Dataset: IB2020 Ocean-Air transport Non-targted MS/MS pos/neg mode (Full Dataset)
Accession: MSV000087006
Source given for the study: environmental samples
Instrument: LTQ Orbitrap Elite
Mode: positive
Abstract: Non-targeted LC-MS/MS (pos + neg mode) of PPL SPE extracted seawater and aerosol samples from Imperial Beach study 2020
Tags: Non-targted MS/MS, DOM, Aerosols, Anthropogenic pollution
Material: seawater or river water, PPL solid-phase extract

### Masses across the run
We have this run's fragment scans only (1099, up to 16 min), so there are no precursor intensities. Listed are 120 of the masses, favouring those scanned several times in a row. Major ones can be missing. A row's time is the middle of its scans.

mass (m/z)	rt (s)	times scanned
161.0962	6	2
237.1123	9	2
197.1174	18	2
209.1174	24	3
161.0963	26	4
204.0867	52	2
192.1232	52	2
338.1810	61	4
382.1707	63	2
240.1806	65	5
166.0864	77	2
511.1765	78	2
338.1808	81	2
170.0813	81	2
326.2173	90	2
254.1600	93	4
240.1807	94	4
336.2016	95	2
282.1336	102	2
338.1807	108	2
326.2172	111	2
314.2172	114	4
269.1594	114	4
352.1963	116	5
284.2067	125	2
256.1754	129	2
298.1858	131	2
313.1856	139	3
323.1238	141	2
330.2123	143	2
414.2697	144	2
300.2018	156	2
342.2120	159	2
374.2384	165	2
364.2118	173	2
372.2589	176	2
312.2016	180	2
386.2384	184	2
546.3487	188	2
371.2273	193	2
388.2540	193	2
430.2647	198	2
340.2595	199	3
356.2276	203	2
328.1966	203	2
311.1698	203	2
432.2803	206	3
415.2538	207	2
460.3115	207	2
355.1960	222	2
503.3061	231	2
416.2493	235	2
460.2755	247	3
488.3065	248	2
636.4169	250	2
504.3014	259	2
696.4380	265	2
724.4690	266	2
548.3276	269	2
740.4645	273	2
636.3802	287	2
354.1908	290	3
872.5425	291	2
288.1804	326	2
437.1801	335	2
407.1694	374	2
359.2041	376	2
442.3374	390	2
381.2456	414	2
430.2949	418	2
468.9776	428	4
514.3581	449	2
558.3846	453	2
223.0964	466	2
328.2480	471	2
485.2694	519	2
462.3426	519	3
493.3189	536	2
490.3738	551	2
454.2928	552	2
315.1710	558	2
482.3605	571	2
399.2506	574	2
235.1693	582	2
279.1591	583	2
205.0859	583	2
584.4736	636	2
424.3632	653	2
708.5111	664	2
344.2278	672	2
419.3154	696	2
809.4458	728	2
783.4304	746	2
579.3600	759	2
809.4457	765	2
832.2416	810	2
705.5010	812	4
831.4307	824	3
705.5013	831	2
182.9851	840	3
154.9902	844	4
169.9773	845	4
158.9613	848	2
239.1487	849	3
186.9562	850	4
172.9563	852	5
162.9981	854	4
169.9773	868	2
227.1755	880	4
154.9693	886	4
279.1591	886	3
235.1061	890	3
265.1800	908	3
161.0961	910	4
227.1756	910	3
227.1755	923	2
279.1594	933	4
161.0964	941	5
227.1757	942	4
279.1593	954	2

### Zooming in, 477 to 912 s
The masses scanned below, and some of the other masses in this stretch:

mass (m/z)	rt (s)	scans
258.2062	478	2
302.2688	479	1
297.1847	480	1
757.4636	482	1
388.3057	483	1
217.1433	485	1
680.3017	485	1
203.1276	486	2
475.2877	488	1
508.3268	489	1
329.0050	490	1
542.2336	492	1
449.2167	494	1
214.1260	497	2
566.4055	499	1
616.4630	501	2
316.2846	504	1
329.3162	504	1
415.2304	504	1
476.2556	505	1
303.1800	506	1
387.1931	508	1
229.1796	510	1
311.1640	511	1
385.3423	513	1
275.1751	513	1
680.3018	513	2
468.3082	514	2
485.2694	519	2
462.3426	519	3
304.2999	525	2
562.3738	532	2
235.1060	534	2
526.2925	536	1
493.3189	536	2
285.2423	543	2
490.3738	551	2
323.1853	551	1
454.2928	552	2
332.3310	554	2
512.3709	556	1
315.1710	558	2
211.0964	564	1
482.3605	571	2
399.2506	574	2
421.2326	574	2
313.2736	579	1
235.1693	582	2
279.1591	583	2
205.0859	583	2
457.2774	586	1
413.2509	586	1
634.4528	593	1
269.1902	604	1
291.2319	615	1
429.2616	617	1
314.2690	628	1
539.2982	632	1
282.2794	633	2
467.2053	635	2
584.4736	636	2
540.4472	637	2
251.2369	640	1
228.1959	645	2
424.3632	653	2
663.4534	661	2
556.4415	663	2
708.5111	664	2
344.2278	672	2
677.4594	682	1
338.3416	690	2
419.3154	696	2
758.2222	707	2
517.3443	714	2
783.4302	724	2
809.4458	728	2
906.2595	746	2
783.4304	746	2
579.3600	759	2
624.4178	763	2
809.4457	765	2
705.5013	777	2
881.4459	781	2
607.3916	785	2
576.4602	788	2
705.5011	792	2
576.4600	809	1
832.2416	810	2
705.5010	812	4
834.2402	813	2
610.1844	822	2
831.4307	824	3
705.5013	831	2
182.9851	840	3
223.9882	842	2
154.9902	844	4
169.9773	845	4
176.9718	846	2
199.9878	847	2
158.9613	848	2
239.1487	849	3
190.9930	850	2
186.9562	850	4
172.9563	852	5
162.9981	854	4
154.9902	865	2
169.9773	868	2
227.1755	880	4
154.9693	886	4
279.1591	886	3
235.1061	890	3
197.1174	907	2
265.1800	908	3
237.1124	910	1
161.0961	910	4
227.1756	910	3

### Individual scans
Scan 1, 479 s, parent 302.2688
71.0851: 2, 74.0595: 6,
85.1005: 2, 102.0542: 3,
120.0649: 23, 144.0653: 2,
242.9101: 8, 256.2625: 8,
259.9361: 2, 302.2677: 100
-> C17H36NO3+; most likely C17H35NO3 as [M+H]+. No structure assigned. Confidence 0.94.
Annotated peaks: 302.2677 C17H36NO3+ precursor; 256.2625 C16H34NO+ (CH2O2 lost); 120.0649 C4H10NO3+ (C13H26 lost); 102.0542 C4H8NO2+; 85.1005 C6H13+; 74.0595 C3H8NO+; 71.0851 C5H11+

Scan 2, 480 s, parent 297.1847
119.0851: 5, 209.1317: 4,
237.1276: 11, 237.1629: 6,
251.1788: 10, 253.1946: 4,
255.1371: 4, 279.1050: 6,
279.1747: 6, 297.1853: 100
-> Composition C20H25O2+; not identified further.

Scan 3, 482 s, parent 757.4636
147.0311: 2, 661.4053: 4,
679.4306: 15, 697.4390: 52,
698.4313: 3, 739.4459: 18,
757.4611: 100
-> C42H65N2O10+; most likely C42H64N2O10 as [M+H]+. No structure assigned. Confidence 0.72.
Candidates for C42H64N2O10 [M+H]+, with the chance of each: CNCCNCC1(O)C2OC(=O)C=C2C2C(CC3(O)C2(C)CCC2C3(O)CC3CC(C(C)C4CCCC4)CCC4C(O)CCC2(C=O)C34OC(C)=O)C1O (in silico): 5%; CNCCNCC1(O)C2OC(=O)C=C2C2C(CC3(OC(C)=O)C2(C)CCC2C3(O)CC3CC(C(C)C4CCCC4)CCC4C(O)CCC2(C=O)C34O)C1O (in silico): 3%; CNCCNCC1(O)C2OC(=O)C=C2C2C(CC3(O)C2(C)CCC2C3(O)CC3CC(C(C)C4CCCC4)CCC4C(OC(C)=O)CCC2(C=O)C34O)C1O (in silico): 3%; none of these: 89%
Annotated peaks: 757.4611 C42H65N2O10+ precursor; 697.4390 C40H61N2O8+ (C2H4O2 lost); 679.4306 C40H59N2O7+ (C2H6O3 lost); 661.4053 C41H57O7+

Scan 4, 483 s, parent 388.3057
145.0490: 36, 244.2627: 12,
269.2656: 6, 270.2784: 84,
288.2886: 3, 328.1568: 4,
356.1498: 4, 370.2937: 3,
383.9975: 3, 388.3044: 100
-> Best ion formula, uncertain: C21H42NO5+. Confidence 0.61.
Annotated peaks: 388.3044 C21H42NO5+ precursor; 370.2937 C21H40NO4+ (H2O lost); 270.2784 C17H36NO+ (C4H6O4 lost); 244.2627 C15H34NO+ (C6H8O4 lost); 145.0490 C6H9O4+

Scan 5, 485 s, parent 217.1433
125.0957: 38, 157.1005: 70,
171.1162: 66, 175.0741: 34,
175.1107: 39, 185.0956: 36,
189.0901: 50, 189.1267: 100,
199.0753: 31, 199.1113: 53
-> C11H21O4+; most likely C11H20O4 as [M+H]+. No structure assigned.

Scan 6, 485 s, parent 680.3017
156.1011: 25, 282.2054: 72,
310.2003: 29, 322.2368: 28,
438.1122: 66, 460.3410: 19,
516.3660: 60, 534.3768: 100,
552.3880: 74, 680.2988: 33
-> Small ions: 156.1011 C8H14NO2+.

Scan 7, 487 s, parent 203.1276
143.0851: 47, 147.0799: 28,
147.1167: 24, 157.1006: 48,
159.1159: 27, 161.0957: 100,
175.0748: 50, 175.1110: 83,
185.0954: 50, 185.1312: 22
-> Composition C10H19O4+; not identified further. May be an in-source fragment.

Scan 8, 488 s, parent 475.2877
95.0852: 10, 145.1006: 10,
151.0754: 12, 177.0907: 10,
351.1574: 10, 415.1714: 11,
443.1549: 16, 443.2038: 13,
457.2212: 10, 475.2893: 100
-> Best ion formula, uncertain: C28H43O4S+. Confidence 0.55.
Candidates for C28H42O4S [M+H]+, with the chance of each: Lunacalcipol, C=C1C(=CC=C2CCCC3(C)C(C(C)CC=CS(=O)(=O)C(C)(C)C)=CCC23)CC(O)CC1O: 46%; none of these: 54%
Annotated peaks: 475.2893 C28H43O4S+ precursor; 177.0907 C11H13O2+; 151.0754 C9H11O2+; 145.1006 C11H13+; 95.0852 C7H11+

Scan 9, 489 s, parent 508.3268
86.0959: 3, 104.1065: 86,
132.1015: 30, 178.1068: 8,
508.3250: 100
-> [M+H]+ of C28H45NO7; probably CCC=CCC=CCC=CCC=CCC=CCC(=O)OCC(O)COC(OCC[N+](C)(C)C)C(=O)[O-] or a near isomer. Confidence 0.71.
Annotated peaks: 508.3250 C28H46NO7+ precursor; 178.1068 C7H16NO4+; 132.1015 C6H14NO2+; 104.1065 C5H14NO+

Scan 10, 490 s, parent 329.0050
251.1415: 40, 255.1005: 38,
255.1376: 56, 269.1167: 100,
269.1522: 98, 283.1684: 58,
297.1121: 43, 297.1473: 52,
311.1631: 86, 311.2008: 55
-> Unassigned.

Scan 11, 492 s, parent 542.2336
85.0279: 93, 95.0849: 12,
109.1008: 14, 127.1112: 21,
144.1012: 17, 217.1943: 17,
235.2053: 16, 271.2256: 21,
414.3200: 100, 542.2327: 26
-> Small ions: 144.1012 C7H14NO2+, 127.1112 C8H15O+, 109.1008 C8H13+, 95.0849 C7H11+, 85.0279 C4H5O2+.

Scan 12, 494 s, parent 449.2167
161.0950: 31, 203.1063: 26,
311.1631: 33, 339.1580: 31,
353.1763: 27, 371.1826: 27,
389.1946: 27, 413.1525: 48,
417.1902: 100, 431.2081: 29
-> Neutral losses: C2H4O2 to 389.1946. Small ions: 161.0950 C11H13O+.

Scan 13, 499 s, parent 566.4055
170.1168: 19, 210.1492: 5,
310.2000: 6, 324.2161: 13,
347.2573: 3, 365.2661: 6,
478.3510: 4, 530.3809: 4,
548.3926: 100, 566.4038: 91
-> Best ion formula, uncertain: C32H56NO7+. Confidence 0.76.
Annotated peaks: 566.4038 C32H56NO7+ precursor; 548.3926 C32H54NO6+ (H2O lost); 478.3510 C28H48NO5+ (C4H8O2 lost); 365.2661 C22H37O4+; 324.2161 C18H30NO4+; 310.2000 C17H28NO4+; 170.1168 C9H16NO2+

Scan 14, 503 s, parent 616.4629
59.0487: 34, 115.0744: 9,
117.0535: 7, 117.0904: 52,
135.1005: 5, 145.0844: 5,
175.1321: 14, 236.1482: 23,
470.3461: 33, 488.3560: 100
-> Composition C30H66NO11+; not identified further.

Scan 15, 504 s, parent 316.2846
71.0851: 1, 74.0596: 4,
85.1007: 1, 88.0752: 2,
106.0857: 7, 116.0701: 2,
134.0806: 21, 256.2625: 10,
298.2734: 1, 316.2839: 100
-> C18H38NO3+; most likely C18H37NO3 as [M+H]+. No structure assigned. Confidence 0.76.
Annotated peaks: 316.2839 C18H38NO3+ precursor; 298.2734 C18H36NO2+ (H2O lost); 256.2625 C16H34NO+ (C2H4O2 lost); 134.0806 C5H12NO3+ (C13H26 lost); 116.0701 C5H10NO2+; 106.0857 C4H12NO2+; 88.0752 C4H10NO+; 85.1007 C6H13+; 74.0596 C3H8NO+; 71.0851 C5H11+

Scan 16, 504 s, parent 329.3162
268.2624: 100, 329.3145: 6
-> Tentatively N,N-dimethyl-3-(tetradecanoylamino)propan-1-amine oxide, CCCCCCCCCCCCCC(=O)NCCC[N+](C)(C)[O-] or a related isomer (C19H40N2O2, [M+H]+). Confidence 0.65.
Annotated peaks: 329.3145 C19H41N2O2+ precursor; 268.2624 C17H34NO+ (C2H7NO lost)

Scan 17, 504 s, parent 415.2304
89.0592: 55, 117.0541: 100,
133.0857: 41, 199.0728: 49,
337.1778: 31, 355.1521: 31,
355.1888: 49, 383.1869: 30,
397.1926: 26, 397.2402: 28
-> Small ions: 133.0857 C6H13O3+, 117.0541 C5H9O3+, 89.0592 C4H9O2+. Commonly read as 133.0857 (polyethylene glycol unit), 89.0592 (polyethylene glycol unit), though other structures fit.

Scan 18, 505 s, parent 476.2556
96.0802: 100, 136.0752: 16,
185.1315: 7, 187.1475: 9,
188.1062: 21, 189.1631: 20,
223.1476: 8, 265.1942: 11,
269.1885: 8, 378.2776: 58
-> Neutral losses: H3PO4 to 378.2776. Small ions: 136.0752 C8H10NO+, 96.0802 C6H10N+. Commonly read as 136.0752 (tyrosine immonium), though other structures fit. Tentative formulas, best first: C26H39NO5P+, score 0.27.

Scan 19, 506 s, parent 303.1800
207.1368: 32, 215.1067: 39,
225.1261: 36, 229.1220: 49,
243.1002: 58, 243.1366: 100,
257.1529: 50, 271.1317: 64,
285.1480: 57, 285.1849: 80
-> Composition C15H27O6+; not identified further. A better scan would help confirm this.

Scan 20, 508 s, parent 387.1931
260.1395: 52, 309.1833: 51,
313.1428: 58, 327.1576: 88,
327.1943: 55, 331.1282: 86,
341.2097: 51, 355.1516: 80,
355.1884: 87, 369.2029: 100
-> Neutral losses: C4H8 to 331.1282.

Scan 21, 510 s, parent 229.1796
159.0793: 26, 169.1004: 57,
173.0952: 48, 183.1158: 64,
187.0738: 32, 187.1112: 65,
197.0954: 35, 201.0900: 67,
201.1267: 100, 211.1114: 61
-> Composition C13H25O3+; not identified further. A better scan would help confirm this.

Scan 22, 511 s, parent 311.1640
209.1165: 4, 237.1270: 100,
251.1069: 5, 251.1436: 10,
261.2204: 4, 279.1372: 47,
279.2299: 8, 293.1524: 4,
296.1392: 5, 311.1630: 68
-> Composition C20H23O3+; not identified further. Confidence 0.99.
Annotated peaks: 311.1630 C20H23O3+ precursor; 279.1372 C19H19O2+ (CH4O lost); 237.1270 C17H17O+ (C3H6O2 lost)

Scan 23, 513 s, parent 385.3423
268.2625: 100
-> Composition C22H45N2O3+; not identified further. Confidence 0.99.
Candidates for C22H45N2O3 [M]+, with the chance of each: CCCCCCCCCCCCCC(=O)NCCC[N+](C)(C)CC(=O)OC: 11%; none of these: 89%
Annotated peaks: 268.2625 C17H34NO+ (C5H11NO2 lost)

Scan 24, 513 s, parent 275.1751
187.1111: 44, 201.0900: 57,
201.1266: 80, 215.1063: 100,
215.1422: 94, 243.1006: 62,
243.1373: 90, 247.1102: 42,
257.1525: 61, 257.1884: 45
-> Reads as calcium adduct ion (CaC10H27N4O2+). Confidence 0.53.

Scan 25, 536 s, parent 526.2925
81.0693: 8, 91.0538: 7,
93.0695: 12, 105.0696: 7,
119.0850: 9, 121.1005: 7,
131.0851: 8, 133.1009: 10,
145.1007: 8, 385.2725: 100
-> [M+H]+ of LPE 22:6, C27H44NO7P (rule-based lipid annotation).
Annotated peaks: 385.2725 C25H37O3+ (C2H8NO4P lost); 145.1007 C11H13+; 133.1009 C10H13+; 131.0851 C10H11+; 121.1005 C9H13+; 119.0850 C9H11+; 105.0696 C8H9+; 93.0695 C7H9+; 91.0538 C7H7+; 81.0693 C6H9+

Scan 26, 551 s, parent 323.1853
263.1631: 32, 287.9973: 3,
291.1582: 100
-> C18H27O5+; most likely C18H26O5 as [M+H]+. No structure assigned. Confidence 0.95.
Annotated peaks: 291.1582 C17H23O4+ (CH4O lost); 263.1631 C16H23O3+ (C2H4O2 lost)

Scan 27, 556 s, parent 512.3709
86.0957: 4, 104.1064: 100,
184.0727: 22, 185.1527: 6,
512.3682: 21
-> Composition C25H55NO7P+; not identified further. Confidence 0.99. Likely class: Glycerophospholipids.
Annotated peaks: 512.3682 C25H55NO7P+ precursor; 185.1527 C11H21O2+; 184.0727 C5H15NO4P+; 104.1064 C5H14NO+

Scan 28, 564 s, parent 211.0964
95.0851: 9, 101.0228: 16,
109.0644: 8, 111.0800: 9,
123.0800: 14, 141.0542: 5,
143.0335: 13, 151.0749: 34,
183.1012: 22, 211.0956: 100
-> Composition C11H15O4+; not identified further. Confidence 1.00.
Annotated peaks: 211.0956 C11H15O4+ precursor; 183.1012 C10H15O3+ (CO lost); 151.0749 C9H11O2+ (C2H4O2 lost); 143.0335 C6H7O4+ (C5H8 lost); 141.0542 C7H9O3+ (C4H6O lost); 123.0800 C8H11O+ (C3H4O3 lost); 111.0800 C7H11O+ (C4H4O3 lost); 109.0644 C7H9O+ (C4H6O3 lost); 101.0228 C4H5O3+ (C7H10O lost); 95.0851 C7H11+ (C4H4O4 lost)

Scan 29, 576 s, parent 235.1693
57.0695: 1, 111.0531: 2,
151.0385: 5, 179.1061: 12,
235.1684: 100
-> C15H23O2+; most likely C15H22O2 as [M+H]+. No structure assigned. Confidence 0.91.
Candidates for C15H22O2 [M+H]+, with the chance of each: butyl 4-tert-butylbenzoate, CCCCOC(=O)c1ccc(C(C)(C)C)cc1: 8%; butan-2-yl 4-tert-butylbenzoate, CCC(C)OC(=O)c1ccc(C(C)(C)C)cc1: 7%; none of these: 85%
Annotated peaks: 235.1684 C15H23O2+ precursor; 179.1061 C11H15O2+ (C4H8 lost); 57.0695 C4H9+ (C11H14O2 lost)

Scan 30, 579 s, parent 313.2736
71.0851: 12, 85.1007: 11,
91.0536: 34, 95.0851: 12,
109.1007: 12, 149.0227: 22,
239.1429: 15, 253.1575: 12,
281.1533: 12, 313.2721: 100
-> Best ion formula, uncertain: C19H37O3+.

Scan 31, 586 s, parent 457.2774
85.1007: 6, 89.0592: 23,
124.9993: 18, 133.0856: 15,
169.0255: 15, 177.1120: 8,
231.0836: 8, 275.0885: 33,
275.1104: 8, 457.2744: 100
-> Composition C22H42NaO8+; not identified further. A better scan would help confirm this. Confidence 0.97.
Annotated peaks: 457.2744 C22H42NaO8+ precursor; 231.0836 C8H16NaO6+; 177.1120 C8H17O4+; 133.0856 C6H13O3+; 89.0592 C4H9O2+; 85.1007 C6H13+

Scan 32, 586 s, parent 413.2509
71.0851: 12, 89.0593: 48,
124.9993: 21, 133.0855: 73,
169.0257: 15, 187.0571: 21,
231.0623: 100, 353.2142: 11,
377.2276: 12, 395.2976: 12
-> Neutral losses: 2 H2O to 377.2276. Small ions: 133.0855 C6H13O3+, 89.0593 C4H9O2+, 71.0851 C5H11+. Commonly read as 133.0855 (polyethylene glycol unit), 89.0593 (polyethylene glycol unit), though other structures fit. Tentative formulas, best first: C20H38NaO7+, score 0.12.

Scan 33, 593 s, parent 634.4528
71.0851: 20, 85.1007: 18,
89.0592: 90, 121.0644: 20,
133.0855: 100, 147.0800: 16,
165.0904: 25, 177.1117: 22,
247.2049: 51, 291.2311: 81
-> Composition C33H64NO10+; not identified further. Confidence 1.00.
Annotated peaks: 291.2311 C19H31O2+; 247.2049 C17H27O+; 177.1117 C8H17O4+; 165.0904 C10H13O2+; 147.0800 C10H11O+; 133.0855 C6H13O3+; 121.0644 C8H9O+; 89.0592 C4H9O2+; 85.1007 C6H13+; 71.0851 C5H11+

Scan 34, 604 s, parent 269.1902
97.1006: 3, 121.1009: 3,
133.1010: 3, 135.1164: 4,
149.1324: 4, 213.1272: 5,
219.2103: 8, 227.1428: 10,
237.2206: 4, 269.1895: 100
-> Composition C19H25O+; not identified further. Confidence 1.00.
Annotated peaks: 269.1895 C19H25O+ precursor; 227.1428 C16H19O+ (C3H6 lost); 213.1272 C15H17O+ (C4H8 lost); 149.1324 C11H17+ (C8H8O lost); 135.1164 C10H15+ (C9H10O lost); 133.1010 C10H13+ (C9H12O lost); 121.1009 C9H13+ (C10H12O lost); 97.1006 C7H13+ (C12H12O lost)

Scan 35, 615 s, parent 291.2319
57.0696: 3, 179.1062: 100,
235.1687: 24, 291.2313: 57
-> Composition C19H31O2+; not identified further. Confidence 1.00.
Annotated peaks: 291.2313 C19H31O2+ precursor; 235.1687 C15H23O2+ (C4H8 lost); 179.1062 C11H15O2+ (C8H16 lost)

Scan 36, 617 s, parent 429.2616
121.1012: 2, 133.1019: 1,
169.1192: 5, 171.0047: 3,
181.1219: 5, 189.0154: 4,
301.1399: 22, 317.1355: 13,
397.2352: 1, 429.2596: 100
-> C24H38NaO5+; most likely C24H38O5 as [M+Na]+. No structure assigned. Confidence 0.90.
Annotated peaks: 429.2596 C24H38NaO5+ precursor; 317.1355 C16H22NaO5+ (C8H16 lost); 301.1399 C16H22NaO4+ (C8H16O lost); 189.0154 C8H6NaO4+; 181.1219 C11H17O2+; 169.1192 C8H18NaO2+; 121.1012 C9H13+

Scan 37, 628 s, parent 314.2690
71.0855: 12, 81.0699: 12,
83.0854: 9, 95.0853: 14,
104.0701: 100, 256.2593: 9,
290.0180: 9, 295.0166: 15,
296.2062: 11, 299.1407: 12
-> C18H36NO3+; most likely C18H35NO3 as [M+H]+. No structure assigned. Confidence 0.93.
Candidates for C18H35NO3 [M+H]+, with the chance of each: N-palmitoylglycine, CCCCCCCCCCCCCCCC(=O)NCC(=O)O: 15%; none of these: 85%
Annotated peaks: 104.0701 C4H10NO2+; 95.0853 C7H11+; 83.0854 C6H11+; 81.0699 C6H9+; 71.0855 C5H11+

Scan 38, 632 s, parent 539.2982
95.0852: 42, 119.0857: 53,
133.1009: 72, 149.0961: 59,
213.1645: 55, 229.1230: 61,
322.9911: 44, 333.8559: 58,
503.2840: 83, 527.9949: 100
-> Composition C30H44NaO7+; not identified further. This ion alone may not settle the call.

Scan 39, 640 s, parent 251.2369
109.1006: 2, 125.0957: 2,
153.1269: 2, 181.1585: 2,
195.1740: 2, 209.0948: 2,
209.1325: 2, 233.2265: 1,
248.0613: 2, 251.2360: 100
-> Composition C17H31O+; not identified further. Confidence 0.97.
Annotated peaks: 251.2360 C17H31O+ precursor; 195.1740 C13H23O+ (C4H8 lost); 181.1585 C12H21O+ (C5H10 lost); 153.1269 C10H17O+ (C7H14 lost); 125.0957 C8H13O+ (C9H18 lost); 109.1006 C8H13+ (C9H18O lost)

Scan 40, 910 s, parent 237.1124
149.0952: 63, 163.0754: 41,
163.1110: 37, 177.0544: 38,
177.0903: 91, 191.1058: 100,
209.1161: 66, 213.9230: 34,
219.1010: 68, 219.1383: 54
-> Neutral losses: H2O to 219.1010, CO to 209.1161, CH2O2 to 191.1058, C2H4O2 to 177.0903. Tentative formulas, best first: C13H17O4+, score 0.94. If right, neutral C13H16O4, [M+H]+. If C13H17O4+: assigned ions: 219.1010 C13H15O3+, 209.1161 C12H17O3+, 191.1058 C12H15O2+, 177.0903 C11H13O2+, 177.0544 C10H9O3+, 163.1110 C11H15O+, 163.0754 C10H11O2+, 149.0952 C10H13O+.

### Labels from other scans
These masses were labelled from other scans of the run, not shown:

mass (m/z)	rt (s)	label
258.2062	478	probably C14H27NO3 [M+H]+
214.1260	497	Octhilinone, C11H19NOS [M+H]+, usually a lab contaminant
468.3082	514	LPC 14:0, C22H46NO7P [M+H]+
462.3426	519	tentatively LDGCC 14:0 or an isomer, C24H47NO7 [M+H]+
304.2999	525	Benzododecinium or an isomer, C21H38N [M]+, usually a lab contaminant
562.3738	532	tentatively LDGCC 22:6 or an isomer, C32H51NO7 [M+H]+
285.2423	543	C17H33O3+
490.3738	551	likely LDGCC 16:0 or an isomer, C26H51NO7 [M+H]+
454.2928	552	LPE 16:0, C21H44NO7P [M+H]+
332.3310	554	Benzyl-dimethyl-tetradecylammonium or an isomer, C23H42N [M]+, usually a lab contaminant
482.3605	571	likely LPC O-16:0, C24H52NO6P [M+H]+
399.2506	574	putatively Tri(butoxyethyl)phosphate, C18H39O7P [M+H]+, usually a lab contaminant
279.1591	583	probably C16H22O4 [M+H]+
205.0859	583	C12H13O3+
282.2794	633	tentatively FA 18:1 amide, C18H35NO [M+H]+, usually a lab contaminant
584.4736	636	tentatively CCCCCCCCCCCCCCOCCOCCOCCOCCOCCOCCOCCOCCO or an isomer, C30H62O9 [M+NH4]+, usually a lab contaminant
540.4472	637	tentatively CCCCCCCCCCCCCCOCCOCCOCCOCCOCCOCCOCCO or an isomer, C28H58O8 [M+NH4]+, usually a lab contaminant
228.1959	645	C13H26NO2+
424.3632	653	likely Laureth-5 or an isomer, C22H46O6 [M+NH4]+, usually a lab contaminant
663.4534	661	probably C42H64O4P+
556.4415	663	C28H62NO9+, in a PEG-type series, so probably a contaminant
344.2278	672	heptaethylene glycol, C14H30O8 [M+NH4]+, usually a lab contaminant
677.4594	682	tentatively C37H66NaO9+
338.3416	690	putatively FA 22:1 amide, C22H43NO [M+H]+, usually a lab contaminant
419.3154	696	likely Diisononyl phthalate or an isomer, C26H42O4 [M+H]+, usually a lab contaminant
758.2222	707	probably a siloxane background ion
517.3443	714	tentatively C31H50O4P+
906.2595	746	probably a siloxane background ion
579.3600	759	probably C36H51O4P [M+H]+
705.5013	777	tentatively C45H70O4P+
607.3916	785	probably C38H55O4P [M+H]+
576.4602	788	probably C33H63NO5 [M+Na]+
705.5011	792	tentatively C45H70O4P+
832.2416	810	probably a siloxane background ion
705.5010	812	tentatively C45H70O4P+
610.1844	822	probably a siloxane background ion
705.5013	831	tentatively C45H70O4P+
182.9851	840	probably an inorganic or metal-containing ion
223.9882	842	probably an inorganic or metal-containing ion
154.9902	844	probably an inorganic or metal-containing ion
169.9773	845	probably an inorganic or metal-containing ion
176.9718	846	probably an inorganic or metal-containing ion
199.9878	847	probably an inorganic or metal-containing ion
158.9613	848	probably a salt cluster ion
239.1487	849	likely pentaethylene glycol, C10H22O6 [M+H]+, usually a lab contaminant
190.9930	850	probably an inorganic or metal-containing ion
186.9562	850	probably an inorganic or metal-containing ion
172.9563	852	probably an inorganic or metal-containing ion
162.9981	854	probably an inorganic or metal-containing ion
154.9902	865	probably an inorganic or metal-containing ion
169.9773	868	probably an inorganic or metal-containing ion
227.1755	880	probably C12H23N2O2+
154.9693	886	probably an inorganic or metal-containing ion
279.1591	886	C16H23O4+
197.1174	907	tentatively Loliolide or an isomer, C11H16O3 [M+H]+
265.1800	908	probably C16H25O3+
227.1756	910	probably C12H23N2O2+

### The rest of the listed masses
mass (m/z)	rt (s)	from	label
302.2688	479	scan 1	probably C17H35NO3 [M+H]+
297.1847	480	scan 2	probably C20H25O2+
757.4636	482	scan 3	probably C42H64N2O10 [M+H]+
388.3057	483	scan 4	tentatively C21H42NO5+
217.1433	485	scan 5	probably C11H20O4 [M+H]+
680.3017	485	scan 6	unknown
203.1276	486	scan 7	probably C10H19O4+
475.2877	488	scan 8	tentatively C28H43O4S+
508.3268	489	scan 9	likely CCC=CCC=CCC=CCC=CCC=CCC(=O)OCC(O)COC(OCC[N+](C)(C)C)C(=O)[O-] or an isomer, C28H45NO7 [M+H]+
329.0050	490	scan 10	unknown
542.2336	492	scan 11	unknown
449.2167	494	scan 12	unknown
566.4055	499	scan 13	tentatively C32H56NO7+
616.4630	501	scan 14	probably C30H66NO11+
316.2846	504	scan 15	probably C18H37NO3 [M+H]+
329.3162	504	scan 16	tentatively N,N-dimethyl-3-(tetradecanoylamino)propan-1-amine oxide or an isomer, C19H40N2O2 [M+H]+, usually a lab contaminant
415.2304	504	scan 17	unknown
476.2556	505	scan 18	unknown
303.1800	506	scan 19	probably C15H27O6+
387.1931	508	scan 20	unknown
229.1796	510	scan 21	probably C13H25O3+
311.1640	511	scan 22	C20H23O3+
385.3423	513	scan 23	C22H45N2O3+
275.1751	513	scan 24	probably a calcium adduct ion
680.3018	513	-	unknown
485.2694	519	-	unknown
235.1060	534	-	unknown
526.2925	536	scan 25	LPE 22:6, C27H44NO7P [M+H]+
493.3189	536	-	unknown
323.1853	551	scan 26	probably C18H26O5 [M+H]+
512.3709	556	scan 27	C25H55NO7P+
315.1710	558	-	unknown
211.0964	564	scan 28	C11H15O4+
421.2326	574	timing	probably [M+Na]+ of the molecule that gives 399.2506 (putatively Tri(butoxyethyl)phosphate), usually a lab contaminant
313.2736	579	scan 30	tentatively C19H37O3+
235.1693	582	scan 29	probably C15H22O2 [M+H]+
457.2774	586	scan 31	probably C22H42NaO8+
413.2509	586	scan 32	unknown
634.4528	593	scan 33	C33H64NO10+
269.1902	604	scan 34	C19H25O+
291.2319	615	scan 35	C19H31O2+
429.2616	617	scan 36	probably C24H38O5 [M+Na]+
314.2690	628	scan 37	probably C18H35NO3 [M+H]+
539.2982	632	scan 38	probably C30H44NaO7+
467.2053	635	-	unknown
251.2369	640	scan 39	C17H31O+
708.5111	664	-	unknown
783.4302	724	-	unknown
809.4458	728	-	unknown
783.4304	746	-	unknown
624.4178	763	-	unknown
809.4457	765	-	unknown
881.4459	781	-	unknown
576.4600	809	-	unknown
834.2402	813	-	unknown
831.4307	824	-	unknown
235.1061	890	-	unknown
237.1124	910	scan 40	unknown
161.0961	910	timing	probably [M+H-2H2O]+ of the molecule that gives 197.1174 (tentatively Loliolide or an isomer)

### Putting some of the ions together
- At 574 s, 2 masses probably come from one molecule, putatively Tri(butoxyethyl)phosphate (C18H39O7P), usually a lab contaminant: 399.2506 [M+H]+ and 421.2326 [M+Na]+.
- At 907 s, 2 masses probably come from one molecule, tentatively Loliolide or an isomer (C11H16O3): 197.1174 [M+H]+ and 161.0961 [M+H-2H2O]+.